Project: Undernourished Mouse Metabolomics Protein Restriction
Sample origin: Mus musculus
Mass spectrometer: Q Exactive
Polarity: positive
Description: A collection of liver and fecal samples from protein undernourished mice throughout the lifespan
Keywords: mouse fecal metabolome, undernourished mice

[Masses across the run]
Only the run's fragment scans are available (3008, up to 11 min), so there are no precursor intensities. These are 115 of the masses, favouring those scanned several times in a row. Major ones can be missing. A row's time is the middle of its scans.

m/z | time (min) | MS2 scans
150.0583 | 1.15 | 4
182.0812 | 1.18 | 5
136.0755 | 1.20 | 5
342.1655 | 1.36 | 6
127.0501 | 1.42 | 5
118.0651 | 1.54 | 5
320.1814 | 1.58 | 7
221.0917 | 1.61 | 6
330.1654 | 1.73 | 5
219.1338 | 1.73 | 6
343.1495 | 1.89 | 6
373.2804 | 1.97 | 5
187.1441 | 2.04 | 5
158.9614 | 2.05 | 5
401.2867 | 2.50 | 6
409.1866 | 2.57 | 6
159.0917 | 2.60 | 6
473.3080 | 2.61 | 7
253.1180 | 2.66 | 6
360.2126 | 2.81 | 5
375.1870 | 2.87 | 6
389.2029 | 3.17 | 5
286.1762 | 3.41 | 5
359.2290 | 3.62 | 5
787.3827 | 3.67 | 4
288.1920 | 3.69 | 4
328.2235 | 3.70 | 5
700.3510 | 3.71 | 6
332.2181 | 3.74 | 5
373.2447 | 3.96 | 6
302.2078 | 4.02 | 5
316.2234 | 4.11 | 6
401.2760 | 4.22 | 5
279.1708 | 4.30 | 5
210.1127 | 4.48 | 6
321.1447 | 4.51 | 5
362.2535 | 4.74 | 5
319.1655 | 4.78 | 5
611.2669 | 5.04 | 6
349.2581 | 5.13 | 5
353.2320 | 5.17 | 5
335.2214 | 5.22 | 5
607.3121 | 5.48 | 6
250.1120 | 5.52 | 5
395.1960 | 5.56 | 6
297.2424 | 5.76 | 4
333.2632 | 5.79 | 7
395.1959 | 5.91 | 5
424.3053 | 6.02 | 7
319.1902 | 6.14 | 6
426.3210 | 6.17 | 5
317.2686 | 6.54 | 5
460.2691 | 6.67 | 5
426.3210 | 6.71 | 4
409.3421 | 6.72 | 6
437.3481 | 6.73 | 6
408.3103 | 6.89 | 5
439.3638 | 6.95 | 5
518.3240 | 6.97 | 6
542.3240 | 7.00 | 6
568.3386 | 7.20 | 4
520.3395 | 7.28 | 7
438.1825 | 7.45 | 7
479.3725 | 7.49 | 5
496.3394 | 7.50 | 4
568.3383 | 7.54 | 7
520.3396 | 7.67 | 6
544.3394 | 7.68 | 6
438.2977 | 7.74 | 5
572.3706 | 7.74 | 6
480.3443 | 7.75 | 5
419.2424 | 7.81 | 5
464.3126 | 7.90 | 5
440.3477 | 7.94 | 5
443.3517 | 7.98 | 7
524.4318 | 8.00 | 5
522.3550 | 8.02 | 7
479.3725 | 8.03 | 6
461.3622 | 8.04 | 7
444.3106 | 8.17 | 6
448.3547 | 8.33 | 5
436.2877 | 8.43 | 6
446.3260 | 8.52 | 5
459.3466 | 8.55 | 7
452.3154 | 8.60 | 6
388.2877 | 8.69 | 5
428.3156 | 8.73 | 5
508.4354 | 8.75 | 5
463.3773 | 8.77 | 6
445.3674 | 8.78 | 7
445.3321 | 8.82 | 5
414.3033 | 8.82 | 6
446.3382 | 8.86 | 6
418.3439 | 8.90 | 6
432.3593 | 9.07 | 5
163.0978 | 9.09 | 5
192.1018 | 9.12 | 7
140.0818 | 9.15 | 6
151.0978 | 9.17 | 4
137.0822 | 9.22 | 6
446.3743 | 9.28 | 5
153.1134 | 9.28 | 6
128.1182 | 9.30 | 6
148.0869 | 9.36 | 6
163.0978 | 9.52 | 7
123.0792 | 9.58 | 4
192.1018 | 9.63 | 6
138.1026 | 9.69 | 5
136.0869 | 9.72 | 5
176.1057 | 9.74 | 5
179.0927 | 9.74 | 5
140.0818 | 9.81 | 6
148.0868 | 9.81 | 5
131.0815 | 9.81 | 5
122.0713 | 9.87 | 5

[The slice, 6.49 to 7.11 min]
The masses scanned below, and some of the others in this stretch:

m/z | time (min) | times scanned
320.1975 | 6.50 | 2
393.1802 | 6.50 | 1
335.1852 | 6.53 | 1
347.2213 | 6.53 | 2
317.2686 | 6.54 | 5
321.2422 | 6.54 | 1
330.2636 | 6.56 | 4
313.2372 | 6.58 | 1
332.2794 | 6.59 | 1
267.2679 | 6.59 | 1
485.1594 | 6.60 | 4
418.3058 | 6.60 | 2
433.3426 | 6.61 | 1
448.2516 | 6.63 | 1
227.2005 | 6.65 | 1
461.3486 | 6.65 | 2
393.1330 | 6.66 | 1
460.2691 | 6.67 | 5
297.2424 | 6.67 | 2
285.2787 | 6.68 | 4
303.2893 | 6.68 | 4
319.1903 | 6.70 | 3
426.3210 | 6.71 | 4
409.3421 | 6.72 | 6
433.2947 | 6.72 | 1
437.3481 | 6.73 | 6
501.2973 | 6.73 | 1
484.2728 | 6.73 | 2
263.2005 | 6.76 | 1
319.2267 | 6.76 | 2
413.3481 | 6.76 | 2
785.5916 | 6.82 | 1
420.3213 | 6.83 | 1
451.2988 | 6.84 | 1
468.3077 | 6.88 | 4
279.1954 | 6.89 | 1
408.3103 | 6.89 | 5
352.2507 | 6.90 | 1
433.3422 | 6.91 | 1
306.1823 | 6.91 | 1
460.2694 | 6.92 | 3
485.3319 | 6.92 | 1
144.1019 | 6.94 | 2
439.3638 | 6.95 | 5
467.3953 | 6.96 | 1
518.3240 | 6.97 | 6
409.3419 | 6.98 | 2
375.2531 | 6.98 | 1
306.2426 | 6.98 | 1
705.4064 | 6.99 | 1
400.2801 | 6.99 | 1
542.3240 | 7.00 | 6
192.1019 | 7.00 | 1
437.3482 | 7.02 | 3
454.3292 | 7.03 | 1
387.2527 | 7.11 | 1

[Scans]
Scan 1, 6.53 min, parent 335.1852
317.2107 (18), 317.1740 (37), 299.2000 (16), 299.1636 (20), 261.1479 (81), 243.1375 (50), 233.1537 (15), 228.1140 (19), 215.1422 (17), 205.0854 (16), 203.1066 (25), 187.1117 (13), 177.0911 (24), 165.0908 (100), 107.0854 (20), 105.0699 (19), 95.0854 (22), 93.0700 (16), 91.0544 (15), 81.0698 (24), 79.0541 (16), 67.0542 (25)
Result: Ion formula C19H27O5+; adduct and structure open. Estimated probability 0.98.
Annotated peaks: m/z 67.0542 C5H7+; m/z 79.0541 C6H7+; m/z 81.0698 C6H9+; m/z 91.0544 C7H7+; m/z 93.0700 C7H9+; m/z 95.0854 C7H11+; m/z 105.0699 C8H9+; m/z 107.0854 C8H11+; m/z 165.0908 C10H13O2+; m/z 177.0911 C11H13O2+; m/z 187.1117 C13H15O+; m/z 203.1066 C13H15O2+; m/z 205.0854 C12H13O3+; m/z 215.1422 C15H19O+; m/z 228.1140 C15H16O2+•; m/z 233.1537 C15H21O2+; m/z 243.1375 C16H19O2+; m/z 261.1479 C16H21O3+; m/z 299.1636 C19H23O3+; m/z 317.1740 C19H25O4+

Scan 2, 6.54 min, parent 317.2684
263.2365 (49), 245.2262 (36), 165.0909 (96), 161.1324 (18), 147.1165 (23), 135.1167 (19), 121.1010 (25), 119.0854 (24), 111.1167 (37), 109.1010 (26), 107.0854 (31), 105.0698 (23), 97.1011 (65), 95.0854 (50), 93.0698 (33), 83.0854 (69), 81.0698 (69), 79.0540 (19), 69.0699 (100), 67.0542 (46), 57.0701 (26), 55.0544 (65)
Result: [M+H]+ of C18H36O4; probably 9,10-Dihydroxystearic acid, CCCCCCCCC(O)C(O)CCCCCCCC(=O)O or a near isomer. Estimated probability 0.82. Likely class: Fatty Acyls.
Annotated peaks: m/z 55.0544 C4H7+; m/z 57.0701 C4H9+; m/z 67.0542 C5H7+; m/z 69.0699 C5H9+; m/z 79.0540 C6H7+; m/z 81.0698 C6H9+; m/z 83.0854 C6H11+; m/z 93.0698 C7H9+; m/z 95.0854 C7H11+; m/z 97.1011 C7H13+; m/z 105.0698 C8H9+; m/z 107.0854 C8H11+; m/z 109.1010 C8H13+; m/z 111.1167 C8H15+; m/z 119.0854 C9H11+; m/z 121.1010 C9H13+; m/z 135.1167 C10H15+; m/z 147.1165 C11H15+; m/z 161.1324 C12H17+; m/z 245.2262 C18H29+; m/z 263.2365 C18H31O+

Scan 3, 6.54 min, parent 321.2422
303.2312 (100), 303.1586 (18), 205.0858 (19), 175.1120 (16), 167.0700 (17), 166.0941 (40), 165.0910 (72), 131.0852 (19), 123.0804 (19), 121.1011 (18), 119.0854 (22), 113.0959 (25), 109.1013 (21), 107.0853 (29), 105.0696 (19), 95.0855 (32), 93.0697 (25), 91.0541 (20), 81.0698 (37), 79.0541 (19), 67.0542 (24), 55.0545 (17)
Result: Ion formula C20H33O3+; adduct and structure open. Estimated probability 1.00.
Annotated peaks: m/z 55.0545 C4H7+; m/z 67.0542 C5H7+; m/z 79.0541 C6H7+; m/z 81.0698 C6H9+; m/z 91.0541 C7H7+; m/z 93.0697 C7H9+; m/z 95.0855 C7H11+; m/z 105.0696 C8H9+; m/z 107.0853 C8H11+; m/z 109.1013 C8H13+; m/z 113.0959 C7H13O+; m/z 119.0854 C9H11+; m/z 121.1011 C9H13+; m/z 123.0804 C8H11O+; m/z 131.0852 C10H11+; m/z 165.0910 C10H13O2+; m/z 167.0700 C9H11O3+; m/z 175.1120 C12H15O+; m/z 303.2312 C20H31O2+

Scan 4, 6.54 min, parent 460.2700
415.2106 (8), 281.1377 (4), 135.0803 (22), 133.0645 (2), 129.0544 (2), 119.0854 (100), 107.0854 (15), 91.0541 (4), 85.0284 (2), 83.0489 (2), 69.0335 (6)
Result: Ion formula probably C26H38NO6+. A better scan would help confirm this. Estimated probability 0.62.
Annotated peaks: m/z 69.0335 C4H5O+; m/z 107.0854 C8H11+; m/z 119.0854 C9H11+; m/z 135.0803 C9H11O+; m/z 415.2106 C24H31O6+

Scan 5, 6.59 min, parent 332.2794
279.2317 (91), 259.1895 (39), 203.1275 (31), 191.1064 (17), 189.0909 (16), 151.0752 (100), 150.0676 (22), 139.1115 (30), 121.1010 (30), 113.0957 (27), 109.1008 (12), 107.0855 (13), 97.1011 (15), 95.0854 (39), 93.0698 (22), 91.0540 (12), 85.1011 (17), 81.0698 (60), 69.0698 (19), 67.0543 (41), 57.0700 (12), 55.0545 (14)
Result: C18H38NO4+; most likely C18H34O4 as [M+NH4]+. No structure assigned. Estimated probability 0.84.
Annotated peaks: m/z 55.0545 C4H7+; m/z 57.0700 C4H9+; m/z 67.0543 C5H7+; m/z 69.0698 C5H9+; m/z 81.0698 C6H9+; m/z 85.1011 C6H13+; m/z 91.0540 C7H7+; m/z 93.0698 C7H9+; m/z 95.0854 C7H11+; m/z 97.1011 C7H13+; m/z 107.0855 C8H11+; m/z 109.1008 C8H13+; m/z 113.0957 C7H13O+; m/z 121.1010 C9H13+; m/z 139.1115 C9H15O+; m/z 151.0752 C9H11O2+; m/z 203.1275 C10H19O4+; m/z 259.1895 C14H27O4+; m/z 279.2317 C18H31O2+

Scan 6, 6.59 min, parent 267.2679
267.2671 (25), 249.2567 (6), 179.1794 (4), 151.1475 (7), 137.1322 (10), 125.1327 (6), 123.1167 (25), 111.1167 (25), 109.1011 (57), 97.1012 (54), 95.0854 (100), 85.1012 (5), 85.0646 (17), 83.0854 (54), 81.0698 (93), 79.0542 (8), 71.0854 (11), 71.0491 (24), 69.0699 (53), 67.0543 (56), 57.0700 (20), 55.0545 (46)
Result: Tentatively the lipid FOH 18:2 (C18H34O, [M+H]+). Estimated probability 0.53.
Annotated peaks: m/z 55.0545 C4H7+; m/z 57.0700 C4H9+; m/z 67.0543 C5H7+; m/z 69.0699 C5H9+; m/z 71.0491 C4H7O+; m/z 71.0854 C5H11+; m/z 79.0542 C6H7+; m/z 81.0698 C6H9+; m/z 83.0854 C6H11+; m/z 85.0646 C5H9O+; m/z 85.1012 C6H13+; m/z 95.0854 C7H11+; m/z 97.1012 C7H13+; m/z 109.1011 C8H13+; m/z 111.1167 C8H15+; m/z 123.1167 C9H15+; m/z 125.1327 C9H17+; m/z 137.1322 C10H17+; m/z 151.1475 C11H19+; m/z 249.2567 C18H33+; m/z 267.2671 C18H35O+ (precursor)

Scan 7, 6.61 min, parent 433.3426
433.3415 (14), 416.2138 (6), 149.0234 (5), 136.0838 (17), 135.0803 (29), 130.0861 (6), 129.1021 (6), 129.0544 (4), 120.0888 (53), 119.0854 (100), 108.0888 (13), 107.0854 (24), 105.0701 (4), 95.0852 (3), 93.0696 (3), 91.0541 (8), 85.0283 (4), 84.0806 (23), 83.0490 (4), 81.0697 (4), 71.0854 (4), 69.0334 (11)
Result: Ion formula probably C26H45N2O3+. A better scan would help confirm this. Estimated probability 0.86.
Annotated peaks: m/z 69.0334 C4H5O+; m/z 71.0854 C5H11+; m/z 84.0806 C5H10N+; m/z 85.0283 C4H5O2+; m/z 91.0541 C7H7+; m/z 107.0854 C8H11+; m/z 119.0854 C9H11+; m/z 129.1021 C6H13N2O+; m/z 130.0861 C6H12NO2+; m/z 135.0803 C9H11O+; m/z 149.0234 C8H5O3+; m/z 433.3415 C26H45N2O3+ (precursor)

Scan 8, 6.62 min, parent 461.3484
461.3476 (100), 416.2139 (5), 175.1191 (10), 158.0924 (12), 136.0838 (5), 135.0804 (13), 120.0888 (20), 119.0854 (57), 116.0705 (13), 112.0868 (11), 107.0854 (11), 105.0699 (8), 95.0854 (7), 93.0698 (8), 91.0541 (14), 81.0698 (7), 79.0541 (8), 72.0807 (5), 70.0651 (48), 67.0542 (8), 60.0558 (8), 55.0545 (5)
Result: Level 3: C26H44N4O3 | [M+H]+ | FA 20:4 amide of arginine or isomer. (N-acyl amide).
Annotated peaks: m/z 55.0545 C4H7+; m/z 67.0542 C5H7+; m/z 70.0651 C4H8N+; m/z 72.0807 C4H10N+; m/z 79.0541 C6H7+; m/z 81.0698 C6H9+; m/z 91.0541 C7H7+; m/z 93.0698 C7H9+; m/z 95.0854 C7H11+; m/z 105.0699 C8H9+; m/z 107.0854 C8H11+; m/z 112.0868 C5H10N3+; m/z 116.0705 C5H10NO2+; m/z 119.0854 C9H11+; m/z 158.0924 C6H12N3O2+; m/z 175.1191 C6H15N4O2+; m/z 461.3476 C26H45N4O3+ (precursor)

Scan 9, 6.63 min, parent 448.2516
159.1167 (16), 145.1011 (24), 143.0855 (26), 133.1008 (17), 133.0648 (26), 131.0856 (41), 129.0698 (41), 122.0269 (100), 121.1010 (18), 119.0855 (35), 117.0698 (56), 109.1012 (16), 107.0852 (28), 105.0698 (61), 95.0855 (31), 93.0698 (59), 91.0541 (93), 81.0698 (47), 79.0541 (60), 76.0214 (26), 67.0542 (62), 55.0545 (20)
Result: Ion formula probably C25H38NO4S+. Estimated probability 0.53.
Annotated peaks: m/z 55.0545 C4H7+; m/z 67.0542 C5H7+; m/z 76.0214 C2H6NS+; m/z 79.0541 C6H7+; m/z 81.0698 C6H9+; m/z 91.0541 C7H7+; m/z 93.0698 C7H9+; m/z 95.0855 C7H11+; m/z 105.0698 C8H9+; m/z 107.0852 C8H11+; m/z 109.1012 C8H13+; m/z 117.0698 C9H9+; m/z 119.0855 C9H11+; m/z 121.1010 C9H13+; m/z 122.0269 C3H8NO2S+; m/z 129.0698 C10H9+; m/z 131.0856 C10H11+; m/z 133.0648 C9H9O+; m/z 133.1008 C10H13+; m/z 143.0855 C11H11+; m/z 145.1011 C11H13+; m/z 159.1167 C12H15+

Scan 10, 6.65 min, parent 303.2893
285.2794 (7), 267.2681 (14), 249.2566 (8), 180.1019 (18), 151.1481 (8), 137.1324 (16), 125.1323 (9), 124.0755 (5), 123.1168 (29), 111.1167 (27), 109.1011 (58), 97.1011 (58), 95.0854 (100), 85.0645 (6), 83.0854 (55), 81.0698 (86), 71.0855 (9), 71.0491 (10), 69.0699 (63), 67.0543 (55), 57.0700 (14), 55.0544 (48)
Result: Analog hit: 9,10-Dihydroxystearic acid | CCCCCCCCC(O)C(O)CCCCCCCC(=O)O | [M+H-H2O]+ | delta +4.0313 | +H4. That gives C18H39O3+. Suggests four more hydrogens. The scaffold is a hypothesis.
Annotated peaks: m/z 55.0544 C4H7+; m/z 57.0700 C4H9+; m/z 67.0543 C5H7+; m/z 69.0699 C5H9+; m/z 71.0855 C5H11+; m/z 81.0698 C6H9+; m/z 83.0854 C6H11+; m/z 95.0854 C7H11+; m/z 97.1011 C7H13+; m/z 109.1011 C8H13+; m/z 111.1167 C8H15+; m/z 123.1168 C9H15+; m/z 137.1324 C10H17+; m/z 151.1481 C11H19+; m/z 249.2566 C18H33+; m/z 267.2681 C18H35O+

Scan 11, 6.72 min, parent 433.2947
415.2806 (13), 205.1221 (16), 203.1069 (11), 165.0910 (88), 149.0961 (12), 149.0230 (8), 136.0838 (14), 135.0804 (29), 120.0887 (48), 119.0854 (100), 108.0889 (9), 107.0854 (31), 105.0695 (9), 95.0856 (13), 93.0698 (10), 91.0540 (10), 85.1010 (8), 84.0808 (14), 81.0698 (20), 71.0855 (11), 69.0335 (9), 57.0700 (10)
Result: By mass alone: 149.0961 C10H13O+, 135.0804 C9H11O+, 119.0854 C9H11+, 107.0854 C8H11+, 105.0695 C8H9+, 95.0856 C7H11+, 93.0698 C7H9+, 91.0540 C7H7+, 85.1010 C6H13+, 84.0808 C5H10N+, 81.0698 C6H9+, 71.0855 C5H11+, 69.0335 C4H5O+, 57.0700 C4H9+.

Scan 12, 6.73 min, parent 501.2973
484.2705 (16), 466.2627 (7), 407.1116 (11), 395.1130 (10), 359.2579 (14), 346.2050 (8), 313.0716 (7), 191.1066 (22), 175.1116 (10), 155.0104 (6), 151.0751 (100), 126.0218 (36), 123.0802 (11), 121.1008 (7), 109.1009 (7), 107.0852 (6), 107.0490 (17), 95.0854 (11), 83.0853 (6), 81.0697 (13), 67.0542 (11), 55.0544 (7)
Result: Losses from the precursor: NH3 to 484.2705. By mass alone: 123.0802 C8H11O+, 121.1008 C9H13+, 109.1009 C8H13+, 107.0852 C8H11+, 107.0490 C7H7O+, 95.0854 C7H11+, 83.0853 C6H11+, 81.0697 C6H9+, 67.0542 C5H7+, 55.0544 C4H7+. Formula candidates: C25H45N2O6S+, score 0.42.

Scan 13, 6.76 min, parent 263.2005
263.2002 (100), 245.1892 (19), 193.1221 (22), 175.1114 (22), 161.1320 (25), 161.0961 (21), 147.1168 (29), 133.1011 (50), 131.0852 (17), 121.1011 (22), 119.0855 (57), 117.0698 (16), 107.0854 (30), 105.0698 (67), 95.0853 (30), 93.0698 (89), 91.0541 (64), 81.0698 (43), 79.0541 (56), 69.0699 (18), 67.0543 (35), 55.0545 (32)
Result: Tentatively the lipid FA 17:3;O (C17H28O3, [M+H-H2O]+). Estimated probability 0.69.
Annotated peaks: m/z 55.0545 C4H7+; m/z 67.0543 C5H7+; m/z 69.0699 C5H9+; m/z 79.0541 C6H7+; m/z 81.0698 C6H9+; m/z 91.0541 C7H7+; m/z 93.0698 C7H9+; m/z 95.0853 C7H11+; m/z 105.0698 C8H9+; m/z 107.0854 C8H11+; m/z 117.0698 C9H9+; m/z 119.0855 C9H11+; m/z 121.1011 C9H13+; m/z 131.0852 C10H11+; m/z 133.1011 C10H13+; m/z 147.1168 C11H15+; m/z 161.0961 C11H13O+; m/z 161.1320 C12H17+; m/z 175.1114 C12H15O+; m/z 193.1221 C12H17O2+; m/z 245.1892 C17H25O+; m/z 263.2002 C17H27O2+ (precursor)

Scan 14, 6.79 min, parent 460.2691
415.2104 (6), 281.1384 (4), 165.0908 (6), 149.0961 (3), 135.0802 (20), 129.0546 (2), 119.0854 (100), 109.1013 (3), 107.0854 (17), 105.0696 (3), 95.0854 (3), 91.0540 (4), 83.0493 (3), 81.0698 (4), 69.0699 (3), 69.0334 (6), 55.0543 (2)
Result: Ion formula probably C26H38NO6+. A better scan would help confirm this. Estimated probability 0.70.
Annotated peaks: m/z 69.0334 C4H5O+; m/z 81.0698 C6H9+; m/z 91.0540 C7H7+; m/z 107.0854 C8H11+; m/z 119.0854 C9H11+; m/z 135.0802 C9H11O+; m/z 165.0908 C10H13O2+; m/z 281.1384 C15H21O5+; m/z 415.2104 C24H31O6+

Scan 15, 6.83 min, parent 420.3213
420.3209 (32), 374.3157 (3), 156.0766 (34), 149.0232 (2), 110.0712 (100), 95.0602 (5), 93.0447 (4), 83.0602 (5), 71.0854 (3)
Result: Tentatively the lipid FA 18:1 amide of histidine (C24H41N3O3, [M+H]+). Estimated probability 0.55.
Annotated peaks: m/z 83.0602 C4H7N2+; m/z 93.0447 C5H5N2+; m/z 95.0602 C5H7N2+; m/z 110.0712 C5H8N3+; m/z 156.0766 C6H10N3O2+; m/z 420.3209 C24H42N3O3+ (precursor)

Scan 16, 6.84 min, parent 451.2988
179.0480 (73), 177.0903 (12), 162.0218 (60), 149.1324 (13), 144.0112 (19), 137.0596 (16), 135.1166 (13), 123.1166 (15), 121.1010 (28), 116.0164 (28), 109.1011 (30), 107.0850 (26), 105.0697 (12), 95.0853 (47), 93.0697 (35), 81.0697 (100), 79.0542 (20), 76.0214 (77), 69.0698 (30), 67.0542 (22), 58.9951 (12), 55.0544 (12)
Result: C25H43N2O3S+; most likely C25H42N2O3S as [M+H]+. No structure assigned. Estimated probability 0.78. Likely class: Carboxylic acids and derivatives.
Structure candidates for C25H42N2O3S [M+H]+, most likely first: 47% S-[(2E,6E,10E)-geranylgeranyl]-cysteinylglycine, CC(C)=CCCC(C)=CCCC(C)=CCCC(C)=CCSCC(N)C(=O)NCC(=O)O; 53% other
Annotated peaks: m/z 55.0544 C4H7+; m/z 58.9951 C2H3S+; m/z 67.0542 C5H7+; m/z 69.0698 C5H9+; m/z 76.0214 C2H6NS+; m/z 79.0542 C6H7+; m/z 81.0697 C6H9+; m/z 93.0697 C7H9+; m/z 95.0853 C7H11+; m/z 105.0697 C8H9+; m/z 107.0850 C8H11+; m/z 109.1011 C8H13+; m/z 116.0164 C4H6NOS+; m/z 121.1010 C9H13+; m/z 123.1166 C9H15+; m/z 135.1166 C10H15+; m/z 137.0596 C8H9O2+; m/z 144.0112 C5H6NO2S+; m/z 149.1324 C11H17+; m/z 162.0218 C5H8NO3S+; m/z 177.0903 C11H13O2+

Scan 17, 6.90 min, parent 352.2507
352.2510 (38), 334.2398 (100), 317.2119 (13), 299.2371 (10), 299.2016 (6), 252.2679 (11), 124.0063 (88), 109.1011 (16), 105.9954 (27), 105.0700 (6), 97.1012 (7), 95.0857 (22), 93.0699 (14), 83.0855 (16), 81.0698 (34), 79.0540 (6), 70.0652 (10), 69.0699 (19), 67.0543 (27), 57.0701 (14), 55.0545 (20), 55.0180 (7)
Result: C17H38NO4S+; most likely C17H37NO4S as [M+H]+. No structure assigned. Estimated probability 0.94. Likely class: Organic sulfonic acids and derivatives.
Annotated peaks: m/z 55.0180 C3H3O+; m/z 55.0545 C4H7+; m/z 57.0701 C4H9+; m/z 67.0543 C5H7+; m/z 69.0699 C5H9+; m/z 70.0652 C4H8N+; m/z 79.0540 C6H7+; m/z 81.0698 C6H9+; m/z 83.0855 C6H11+; m/z 93.0699 C7H9+; m/z 95.0857 C7H11+; m/z 97.1012 C7H13+; m/z 105.0700 C8H9+; m/z 105.9954 C2H4NO2S+; m/z 109.1011 C8H13+; m/z 124.0063 C2H6NO3S+; m/z 252.2679 C17H34N+; m/z 334.2398 C17H36NO3S+; m/z 352.2510 C17H38NO4S+ (precursor)

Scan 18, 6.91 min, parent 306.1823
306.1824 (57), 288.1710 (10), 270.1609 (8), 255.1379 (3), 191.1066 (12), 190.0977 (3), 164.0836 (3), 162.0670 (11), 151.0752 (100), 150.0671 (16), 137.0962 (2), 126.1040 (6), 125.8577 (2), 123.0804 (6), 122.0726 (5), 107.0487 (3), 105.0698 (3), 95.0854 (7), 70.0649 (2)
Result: By mass alone: 123.0804 C8H11O+, 95.0854 C7H11+. Formula candidates: C14H29NO4P+, score 0.19; C16H24N3O3+, score 0.13.

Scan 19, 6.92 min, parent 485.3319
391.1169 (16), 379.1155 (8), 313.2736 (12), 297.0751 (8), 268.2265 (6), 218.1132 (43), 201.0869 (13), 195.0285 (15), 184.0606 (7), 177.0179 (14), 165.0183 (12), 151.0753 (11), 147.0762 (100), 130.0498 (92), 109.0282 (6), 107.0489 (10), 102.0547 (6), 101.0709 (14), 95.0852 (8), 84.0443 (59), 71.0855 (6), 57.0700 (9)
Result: C24H45N4O6+; most likely C24H44N4O6 as [M+H]+. No structure assigned. A better scan would help confirm this. Estimated probability 0.76.
Structure candidates for C24H44N4O6 [M+H]+, most likely first: 33% CCCCCCCCCCCCCC(=O)NCC(=O)NC(C)C(=O)NC(CCC(N)=O)C(=O)O; 67% other
Annotated peaks: m/z 57.0700 C4H9+; m/z 71.0855 C5H11+; m/z 84.0443 C4H6NO+; m/z 95.0852 C7H11+; m/z 101.0709 C4H9N2O+; m/z 102.0547 C4H8NO2+; m/z 107.0489 C7H7O+; m/z 109.0282 C6H5O2+; m/z 130.0498 C5H8NO3+; m/z 147.0762 C5H11N2O3+; m/z 151.0753 C9H11O2+; m/z 165.0183 C8H5O4+; m/z 177.0179 C9H5O4+; m/z 184.0606 C8H10NO4+; m/z 195.0285 C9H7O5+; m/z 201.0869 C8H13N2O4+; m/z 218.1132 C8H16N3O4+; m/z 268.2265 C16H30NO2+; m/z 313.2736 C19H37O3+

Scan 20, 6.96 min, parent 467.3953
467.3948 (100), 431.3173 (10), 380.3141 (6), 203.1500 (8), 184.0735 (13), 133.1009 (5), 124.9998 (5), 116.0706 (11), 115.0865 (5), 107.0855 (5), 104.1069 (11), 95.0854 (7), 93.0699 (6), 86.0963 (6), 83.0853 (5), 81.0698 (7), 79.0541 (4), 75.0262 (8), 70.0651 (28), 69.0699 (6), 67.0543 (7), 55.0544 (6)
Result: By mass alone: 133.1009 C10H13+, 116.0706 C5H10NO2+, 115.0865 C5H11N2O+, 107.0855 C8H11+, 104.1069 C5H14NO+, 95.0854 C7H11+, 93.0699 C7H9+, 86.0963 C5H12N+, 83.0853 C6H11+, 81.0698 C6H9+, 79.0541 C6H7+, 70.0651 C4H8N+, 69.0699 C5H9+, 67.0543 C5H7+, 55.0544 C4H7+. Formula candidates: C26H51N4O3+, score 0.27. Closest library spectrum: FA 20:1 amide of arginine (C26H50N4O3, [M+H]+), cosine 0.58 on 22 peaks; too weak to name it. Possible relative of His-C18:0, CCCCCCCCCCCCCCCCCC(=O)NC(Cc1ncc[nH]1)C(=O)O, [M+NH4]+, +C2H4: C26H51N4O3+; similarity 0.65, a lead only.

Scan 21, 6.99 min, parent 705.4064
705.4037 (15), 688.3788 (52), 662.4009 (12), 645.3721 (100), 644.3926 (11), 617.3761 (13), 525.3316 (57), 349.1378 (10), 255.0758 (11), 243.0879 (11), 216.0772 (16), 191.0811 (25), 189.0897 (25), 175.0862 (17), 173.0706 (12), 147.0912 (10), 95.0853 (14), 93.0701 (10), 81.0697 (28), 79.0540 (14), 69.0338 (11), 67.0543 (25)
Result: Losses from the precursor: NH3 to 688.3788, HNCO to 662.4009. Formula candidates: C36H57N4O10+, score 0.52. Under C36H57N4O10+: assigned product ions: 688.3788 C36H54N3O10+, 662.4009 C35H56N3O9+, 645.3721 C35H53N2O9+, 617.3761 C29H53N4O10+, 525.3316 C31H45N2O5+, 349.1378 C17H21N2O6+, 255.0758 C14H11N2O3+, 243.0879 C12H11N4O2+, 216.0772 C11H10N3O2+, 191.0811 C10H11N2O2+, 175.0862 C10H11N2O+, 173.0706 C10H9N2O+, 147.0912 C9H11N2+, 95.0853 C7H11+, 93.0701 C7H9+, 81.0697 C6H9+, 79.0540 C6H7+, 69.0338 C4H5O+, 67.0543 C5H7+.

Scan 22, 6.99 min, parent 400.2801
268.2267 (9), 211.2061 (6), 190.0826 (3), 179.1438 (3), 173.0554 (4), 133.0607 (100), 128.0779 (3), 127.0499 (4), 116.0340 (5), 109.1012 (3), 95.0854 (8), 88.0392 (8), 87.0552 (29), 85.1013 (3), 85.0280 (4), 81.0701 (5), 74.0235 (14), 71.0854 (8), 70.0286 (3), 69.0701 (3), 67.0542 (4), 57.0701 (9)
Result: [M+H]+ of C20H37N3O5; a weak lead is CCCCCCCCCCCCCC(=O)NCC(=O)NC(CC(N)=O)C(=O)O or something close to it. Estimated probability 0.69. Likely class: Carboxylic acids and derivatives.
Annotated peaks: m/z 57.0701 C4H9+; m/z 71.0854 C5H11+; m/z 74.0235 C2H4NO2+; m/z 81.0701 C6H9+; m/z 87.0552 C3H7N2O+; m/z 88.0392 C3H6NO2+; m/z 95.0854 C7H11+; m/z 116.0340 C4H6NO3+; m/z 127.0499 C5H7N2O2+; m/z 133.0607 C4H9N2O3+; m/z 173.0554 C6H9N2O4+; m/z 211.2061 C14H27O+; m/z 268.2267 C16H30NO2+

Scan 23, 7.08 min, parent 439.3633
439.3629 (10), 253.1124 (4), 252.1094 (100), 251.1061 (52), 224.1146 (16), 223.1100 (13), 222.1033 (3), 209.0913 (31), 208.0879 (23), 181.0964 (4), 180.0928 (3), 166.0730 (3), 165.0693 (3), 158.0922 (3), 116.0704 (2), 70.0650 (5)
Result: Ion formula probably C24H47N4O3+. Some main peaks are unassigned, so the spectrum may be mixed.

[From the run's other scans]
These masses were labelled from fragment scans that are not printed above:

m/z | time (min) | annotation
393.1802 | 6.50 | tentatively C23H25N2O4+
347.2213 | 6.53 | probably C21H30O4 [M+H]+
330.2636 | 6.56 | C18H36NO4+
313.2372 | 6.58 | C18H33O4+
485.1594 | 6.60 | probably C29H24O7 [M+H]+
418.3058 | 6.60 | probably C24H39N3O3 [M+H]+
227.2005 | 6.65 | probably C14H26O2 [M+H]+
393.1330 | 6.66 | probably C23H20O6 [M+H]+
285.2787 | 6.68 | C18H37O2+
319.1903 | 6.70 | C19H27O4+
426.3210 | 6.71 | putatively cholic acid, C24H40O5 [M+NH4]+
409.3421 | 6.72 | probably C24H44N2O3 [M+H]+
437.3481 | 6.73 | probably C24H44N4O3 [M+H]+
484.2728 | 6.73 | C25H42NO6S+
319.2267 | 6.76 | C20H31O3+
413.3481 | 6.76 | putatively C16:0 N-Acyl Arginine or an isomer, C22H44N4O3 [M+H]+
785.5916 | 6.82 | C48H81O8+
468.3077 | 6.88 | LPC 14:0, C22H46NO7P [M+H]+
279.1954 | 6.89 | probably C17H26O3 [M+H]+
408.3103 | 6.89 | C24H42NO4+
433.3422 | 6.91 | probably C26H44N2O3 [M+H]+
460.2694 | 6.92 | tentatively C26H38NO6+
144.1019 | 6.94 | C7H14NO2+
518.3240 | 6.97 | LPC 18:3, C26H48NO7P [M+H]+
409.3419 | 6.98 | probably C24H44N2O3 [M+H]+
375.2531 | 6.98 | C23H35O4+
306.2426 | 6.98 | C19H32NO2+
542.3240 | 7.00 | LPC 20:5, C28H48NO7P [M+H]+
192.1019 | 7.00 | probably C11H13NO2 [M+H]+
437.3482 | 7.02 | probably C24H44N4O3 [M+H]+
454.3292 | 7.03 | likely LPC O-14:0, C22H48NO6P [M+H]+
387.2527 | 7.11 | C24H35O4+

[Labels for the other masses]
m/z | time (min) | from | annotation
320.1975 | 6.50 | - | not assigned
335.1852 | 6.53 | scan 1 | C19H27O5+
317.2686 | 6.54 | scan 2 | likely 9,10-Dihydroxystearic acid or an isomer, C18H36O4 [M+H]+
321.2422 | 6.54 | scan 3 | C20H33O3+
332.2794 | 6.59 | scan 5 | probably C18H34O4 [M+NH4]+
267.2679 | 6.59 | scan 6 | tentatively FOH 18:2, C18H34O [M+H]+
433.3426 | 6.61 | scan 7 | tentatively C26H45N2O3+
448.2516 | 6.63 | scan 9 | tentatively C25H38NO4S+
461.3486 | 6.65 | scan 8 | tentatively FA 20:4 amide of arginine or an isomer, C26H44N4O3 [M+H]+
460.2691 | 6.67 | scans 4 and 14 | tentatively C26H38NO6+
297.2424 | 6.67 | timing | probably [M+H-H2O]+ of the molecule that gives 332.2794 (C18H34O4)
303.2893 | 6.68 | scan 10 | C18H39O3+
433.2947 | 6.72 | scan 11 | not assigned
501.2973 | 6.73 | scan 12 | not assigned
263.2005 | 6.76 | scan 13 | tentatively FA 17:3;O, C17H28O3 [M+H-H2O]+
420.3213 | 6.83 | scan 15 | tentatively FA 18:1 amide of histidine, C24H41N3O3 [M+H]+
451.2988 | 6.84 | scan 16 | probably C25H42N2O3S [M+H]+
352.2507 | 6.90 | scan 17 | probably C17H37NO4S [M+H]+
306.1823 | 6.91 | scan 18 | not assigned
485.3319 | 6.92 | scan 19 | probably C24H44N4O6 [M+H]+
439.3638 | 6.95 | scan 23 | tentatively C24H47N4O3+ (the spectrum may be mixed)
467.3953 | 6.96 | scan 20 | not assigned
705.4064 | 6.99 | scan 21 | not assigned
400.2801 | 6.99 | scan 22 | tentatively CCCCCCCCCCCCCC(=O)NCC(=O)NC(CC(N)=O)C(=O)O or an isomer, C20H37N3O5 [M+H]+

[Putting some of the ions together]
- At 6.59 min, 2 masses probably come from one molecule, C18H34O4: 332.2794 [M+NH4]+ and 297.2424 [M+H-H2O]+.